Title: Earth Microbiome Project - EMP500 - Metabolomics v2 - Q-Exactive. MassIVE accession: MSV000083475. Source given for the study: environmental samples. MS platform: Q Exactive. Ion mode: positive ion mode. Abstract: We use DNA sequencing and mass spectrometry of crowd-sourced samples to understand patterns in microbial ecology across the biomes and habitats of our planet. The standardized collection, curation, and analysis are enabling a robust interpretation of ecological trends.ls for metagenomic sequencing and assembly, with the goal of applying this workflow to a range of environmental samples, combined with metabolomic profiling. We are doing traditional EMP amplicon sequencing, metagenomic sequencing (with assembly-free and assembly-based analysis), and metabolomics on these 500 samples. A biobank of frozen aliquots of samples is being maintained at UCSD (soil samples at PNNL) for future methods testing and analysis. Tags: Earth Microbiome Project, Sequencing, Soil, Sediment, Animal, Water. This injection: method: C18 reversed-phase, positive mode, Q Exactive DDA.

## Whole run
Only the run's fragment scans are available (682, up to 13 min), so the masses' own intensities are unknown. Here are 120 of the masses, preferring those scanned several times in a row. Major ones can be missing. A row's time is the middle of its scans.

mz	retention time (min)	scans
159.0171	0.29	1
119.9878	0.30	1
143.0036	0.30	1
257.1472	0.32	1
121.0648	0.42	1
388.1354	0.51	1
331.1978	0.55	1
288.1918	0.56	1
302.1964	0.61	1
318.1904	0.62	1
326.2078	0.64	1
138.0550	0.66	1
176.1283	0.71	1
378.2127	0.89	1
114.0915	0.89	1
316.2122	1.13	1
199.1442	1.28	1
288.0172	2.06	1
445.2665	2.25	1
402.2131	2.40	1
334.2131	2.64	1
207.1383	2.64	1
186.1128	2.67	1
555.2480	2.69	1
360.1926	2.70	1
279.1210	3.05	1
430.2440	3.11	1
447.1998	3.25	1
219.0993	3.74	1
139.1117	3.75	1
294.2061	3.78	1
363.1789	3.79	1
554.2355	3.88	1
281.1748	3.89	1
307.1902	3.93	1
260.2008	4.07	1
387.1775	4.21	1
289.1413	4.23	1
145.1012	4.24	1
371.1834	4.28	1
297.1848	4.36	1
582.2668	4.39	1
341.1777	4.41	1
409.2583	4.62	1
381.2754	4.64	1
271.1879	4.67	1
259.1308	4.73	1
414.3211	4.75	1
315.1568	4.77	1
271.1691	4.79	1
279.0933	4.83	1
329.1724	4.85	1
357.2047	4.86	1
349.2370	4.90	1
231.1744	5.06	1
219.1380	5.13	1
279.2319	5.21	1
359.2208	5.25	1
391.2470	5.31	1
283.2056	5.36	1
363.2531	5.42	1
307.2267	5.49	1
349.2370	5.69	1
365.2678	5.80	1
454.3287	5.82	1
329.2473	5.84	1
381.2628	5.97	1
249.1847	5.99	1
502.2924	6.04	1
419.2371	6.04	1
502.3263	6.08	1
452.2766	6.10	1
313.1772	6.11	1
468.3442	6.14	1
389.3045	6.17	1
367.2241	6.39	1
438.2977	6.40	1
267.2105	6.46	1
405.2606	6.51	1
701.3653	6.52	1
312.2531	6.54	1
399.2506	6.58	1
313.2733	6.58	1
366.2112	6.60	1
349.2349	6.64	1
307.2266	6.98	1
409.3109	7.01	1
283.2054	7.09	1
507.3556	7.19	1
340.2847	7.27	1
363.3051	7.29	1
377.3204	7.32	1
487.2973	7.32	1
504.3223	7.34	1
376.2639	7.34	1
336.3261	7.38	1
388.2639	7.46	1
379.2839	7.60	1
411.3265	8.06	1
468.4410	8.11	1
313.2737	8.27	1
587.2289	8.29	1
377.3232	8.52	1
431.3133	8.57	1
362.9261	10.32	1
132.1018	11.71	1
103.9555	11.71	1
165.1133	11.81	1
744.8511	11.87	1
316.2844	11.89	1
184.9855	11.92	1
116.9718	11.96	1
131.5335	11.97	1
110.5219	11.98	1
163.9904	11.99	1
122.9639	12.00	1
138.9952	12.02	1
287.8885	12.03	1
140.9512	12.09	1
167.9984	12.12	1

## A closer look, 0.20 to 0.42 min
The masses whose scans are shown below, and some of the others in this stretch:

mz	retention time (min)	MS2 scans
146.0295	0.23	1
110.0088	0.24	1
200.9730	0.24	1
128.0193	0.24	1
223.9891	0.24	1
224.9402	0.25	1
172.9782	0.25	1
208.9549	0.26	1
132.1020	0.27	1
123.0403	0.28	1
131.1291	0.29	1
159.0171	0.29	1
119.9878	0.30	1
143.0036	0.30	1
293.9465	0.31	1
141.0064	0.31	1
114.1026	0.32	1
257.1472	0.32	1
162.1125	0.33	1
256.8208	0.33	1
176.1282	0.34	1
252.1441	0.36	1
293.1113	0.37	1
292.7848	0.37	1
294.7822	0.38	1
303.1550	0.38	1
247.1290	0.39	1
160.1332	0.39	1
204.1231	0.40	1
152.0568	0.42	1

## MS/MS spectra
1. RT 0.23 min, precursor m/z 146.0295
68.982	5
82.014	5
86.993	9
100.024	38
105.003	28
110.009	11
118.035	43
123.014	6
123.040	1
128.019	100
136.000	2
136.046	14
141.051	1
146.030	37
Reads as magnesium adduct ion (MgC3H8NO4+). (p = 0.95)

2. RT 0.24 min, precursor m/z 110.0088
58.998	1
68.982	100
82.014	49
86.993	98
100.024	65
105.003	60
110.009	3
Reads as magnesium adduct ion (MgC3H4NO2+). (p = 0.97)

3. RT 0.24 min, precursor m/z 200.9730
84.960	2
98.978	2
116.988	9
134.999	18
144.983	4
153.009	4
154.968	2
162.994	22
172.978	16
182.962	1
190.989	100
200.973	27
Reads as calcium adduct ion (CaC8H3NO3+). (p = 0.93)

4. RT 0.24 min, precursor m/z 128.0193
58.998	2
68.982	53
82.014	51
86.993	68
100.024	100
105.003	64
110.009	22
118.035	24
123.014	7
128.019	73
Reads as magnesium adduct ion (MgC3H6NO3+). (p = 0.73)

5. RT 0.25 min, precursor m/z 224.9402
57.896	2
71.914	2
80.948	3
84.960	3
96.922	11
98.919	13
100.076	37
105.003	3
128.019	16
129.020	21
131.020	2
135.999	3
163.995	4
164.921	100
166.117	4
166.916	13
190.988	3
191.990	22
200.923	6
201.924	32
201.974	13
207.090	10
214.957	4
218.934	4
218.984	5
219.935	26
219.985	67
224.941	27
Reads as inorganic or metal-containing ion. (p = 0.80)

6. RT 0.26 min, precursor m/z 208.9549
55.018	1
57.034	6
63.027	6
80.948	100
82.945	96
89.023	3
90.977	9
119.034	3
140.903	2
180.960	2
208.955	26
Reads as inorganic or metal-containing ion. (p = 0.80)

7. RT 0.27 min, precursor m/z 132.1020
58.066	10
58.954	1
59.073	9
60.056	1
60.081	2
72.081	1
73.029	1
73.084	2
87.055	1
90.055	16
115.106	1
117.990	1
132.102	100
Ion formula C6H14NO2+; adduct and structure open. (p = 1.00).
Fragment ions:
- 132.102 C6H14NO2+ precursor
- 90.055 C3H8NO2+
- 73.029 C3H5O2+
- 72.081 C4H10N+
- 60.081 C3H10N+
- 58.066 C3H8N+

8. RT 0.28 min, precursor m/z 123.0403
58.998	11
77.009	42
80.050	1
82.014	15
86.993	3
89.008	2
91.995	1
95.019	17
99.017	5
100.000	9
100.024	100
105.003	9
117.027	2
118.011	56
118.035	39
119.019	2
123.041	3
Reads as magnesium adduct ion (MgC4H7N2O+). A better scan would help confirm this. (p = 0.87)

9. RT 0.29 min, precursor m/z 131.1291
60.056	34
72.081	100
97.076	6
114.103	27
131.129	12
C5H14N4, seen as [M+H]+; assigned to Agmatine, N=C(N)NCCCCN. (p = 0.95). Class: Organonitrogen compounds.
Fragment ions:
- 131.129 C5H15N4+ precursor
- 114.103 C5H12N3+
- 72.081 C4H10N+ from *CCCCN
Structure candidates for C5H14N4 [M+H]+, most likely first:
- Agmatine, N=C(N)NCCCCN (95%)
- not listed (5%)

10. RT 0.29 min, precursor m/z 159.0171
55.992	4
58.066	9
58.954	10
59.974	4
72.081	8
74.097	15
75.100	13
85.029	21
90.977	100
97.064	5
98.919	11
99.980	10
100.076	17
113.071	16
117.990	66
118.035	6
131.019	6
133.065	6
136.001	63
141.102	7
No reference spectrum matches. Formula: undetermined. Fragments with one fitting formula: 85.029 C4H5O2+.

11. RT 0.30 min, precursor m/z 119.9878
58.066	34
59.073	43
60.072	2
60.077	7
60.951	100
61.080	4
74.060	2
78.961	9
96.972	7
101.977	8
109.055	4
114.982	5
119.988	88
Reads as inorganic or metal-containing ion. (p = 0.80)

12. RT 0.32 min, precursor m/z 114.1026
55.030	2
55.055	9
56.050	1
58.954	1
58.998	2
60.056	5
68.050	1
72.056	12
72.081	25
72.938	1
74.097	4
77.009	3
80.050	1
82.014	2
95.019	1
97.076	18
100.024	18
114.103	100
Appears at about the same time as scan 9, and together they fit one molecule, C5H14N4, as [M+H]+ there and [M+H-NH3]+ here. That would make the ion C5H12N3+.
Fragment ions:
- 114.103 C5H12N3+ precursor
- 97.076 C5H9N2+
- 74.097 C4H12N+
- 72.081 C4H10N+
- 56.050 C3H6N+
- 55.055 C4H7+
- 55.030 C2H3N2+
Structure candidates for C5H11N3 [M+H]+, most likely first:
- 2-but-3-enylguanidine, C=CCCN=C(N)N (5%)
- pyrrolidine-1-carboximidamide, N=C(N)N1CCCC1 (5%)
- 4,5,6,7-tetrahydro-1H-1,3-diazepin-2-amine, NC1=NCCCCN1 (3%)
- not listed (87%)

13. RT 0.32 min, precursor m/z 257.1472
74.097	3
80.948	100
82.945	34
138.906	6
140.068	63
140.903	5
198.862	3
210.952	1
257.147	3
Ion formula probably C10H22N2NaO4+. Some main peaks are unassigned, so the spectrum may be mixed.

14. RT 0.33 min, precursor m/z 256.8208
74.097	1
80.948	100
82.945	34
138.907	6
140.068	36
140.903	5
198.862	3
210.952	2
Reads as inorganic or metal-containing ion. (p = 0.80)

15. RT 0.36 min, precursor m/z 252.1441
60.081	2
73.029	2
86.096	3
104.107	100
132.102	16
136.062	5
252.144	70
Ion formula probably C10H22NO6+. (p = 0.80).
Fragment ions:
- 252.144 C10H22NO6+ precursor
- 132.102 C6H14NO2+
- 104.107 C5H14NO+

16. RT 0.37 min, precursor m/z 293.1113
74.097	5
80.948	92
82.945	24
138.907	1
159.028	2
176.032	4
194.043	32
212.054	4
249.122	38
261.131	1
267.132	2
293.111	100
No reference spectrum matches. Formula: undetermined. Losses from the precursor: CO2 to 249.122. Fragments with one fitting formula: 74.097 C4H12N+.

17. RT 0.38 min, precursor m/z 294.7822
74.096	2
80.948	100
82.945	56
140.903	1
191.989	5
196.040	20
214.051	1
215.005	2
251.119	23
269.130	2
Reads as inorganic or metal-containing ion. (p = 0.80)

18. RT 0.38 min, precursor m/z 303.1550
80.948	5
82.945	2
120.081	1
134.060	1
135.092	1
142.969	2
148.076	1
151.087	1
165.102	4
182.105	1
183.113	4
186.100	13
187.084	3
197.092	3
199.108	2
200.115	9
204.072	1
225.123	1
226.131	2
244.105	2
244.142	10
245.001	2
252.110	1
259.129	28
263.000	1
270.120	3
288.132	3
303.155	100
Ion C13H23N2O6+, likely [M+H]+ of C13H22N2O6; structure open. (p = 0.98). Class: Carboxylic acids and derivatives.
Fragment ions:
- 303.155 C13H23N2O6+ precursor
- 270.120 C12H18N2O5+•
- 259.129 C11H19N2O5+
- 199.108 C9H15N2O3+
- 197.092 C9H13N2O3+
- 183.113 C9H15N2O2+
- 165.102 C9H13N2O+
- 135.092 C8H11N2+
Structure candidates for C13H22N2O6 [M+H]+, most likely first:
- CN=C1CC(O)(CO)CC(NC(C(=O)O)C(C)O)=C1OC (39%)
- COC1=C(NCC(C)O)CC(O)(CO)CC1=NCC(=O)O (14%)
- Palythinol, COC1=C(NC(C)CO)CC(O)(CO)CC1=NCC(=O)O (10%)
- not listed (37%)

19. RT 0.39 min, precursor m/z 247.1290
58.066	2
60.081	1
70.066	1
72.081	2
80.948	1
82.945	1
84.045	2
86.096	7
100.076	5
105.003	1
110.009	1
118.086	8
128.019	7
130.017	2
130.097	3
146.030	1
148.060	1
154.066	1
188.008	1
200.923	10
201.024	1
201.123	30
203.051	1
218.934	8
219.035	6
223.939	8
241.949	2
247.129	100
Ion formula probably C10H19N2O5+. (p = 0.68). Class: Carboxylic acids and derivatives.
Fragment ions:
- 247.129 C10H19N2O5+ precursor
- 201.123 C9H17N2O3+
- 118.086 C5H12NO2+
- 100.076 C5H10NO+
- 86.096 C5H12N+
- 84.045 C4H6NO+
- 72.081 C4H10N+
- 60.081 C3H10N+
- 58.066 C3H8N+

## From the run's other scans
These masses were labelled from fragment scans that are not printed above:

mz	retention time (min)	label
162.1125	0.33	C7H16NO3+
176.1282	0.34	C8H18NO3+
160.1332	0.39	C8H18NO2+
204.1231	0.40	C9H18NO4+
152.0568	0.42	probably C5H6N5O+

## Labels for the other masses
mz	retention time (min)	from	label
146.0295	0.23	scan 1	probably a magnesium adduct ion
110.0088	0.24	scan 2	probably a magnesium adduct ion
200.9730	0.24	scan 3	probably a calcium adduct ion
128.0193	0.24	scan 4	probably a magnesium adduct ion
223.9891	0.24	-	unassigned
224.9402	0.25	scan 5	probably an inorganic or metal-containing ion
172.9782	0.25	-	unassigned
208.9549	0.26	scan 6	probably an inorganic or metal-containing ion
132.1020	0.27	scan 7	C6H14NO2+
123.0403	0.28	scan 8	probably a magnesium adduct ion
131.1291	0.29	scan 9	Agmatine, C5H14N4 [M+H]+
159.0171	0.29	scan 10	unassigned
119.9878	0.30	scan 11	probably an inorganic or metal-containing ion
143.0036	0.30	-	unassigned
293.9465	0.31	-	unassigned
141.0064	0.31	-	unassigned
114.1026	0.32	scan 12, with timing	probably [M+H-NH3]+ of the molecule that gives 131.1291 (Agmatine)
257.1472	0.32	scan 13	tentatively C10H22N2NaO4+ (the spectrum may be mixed)
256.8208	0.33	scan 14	probably an inorganic or metal-containing ion
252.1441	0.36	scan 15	tentatively C10H22NO6+
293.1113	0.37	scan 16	unassigned
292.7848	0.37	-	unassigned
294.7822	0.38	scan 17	probably an inorganic or metal-containing ion
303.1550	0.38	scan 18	probably C13H22N2O6 [M+H]+
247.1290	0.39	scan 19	tentatively C10H19N2O5+

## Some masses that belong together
- At 0.29 min, 2 masses probably come from one molecule, Agmatine (C5H14N4): 131.1291 [M+H]+ and 114.1026 [M+H-NH3]+.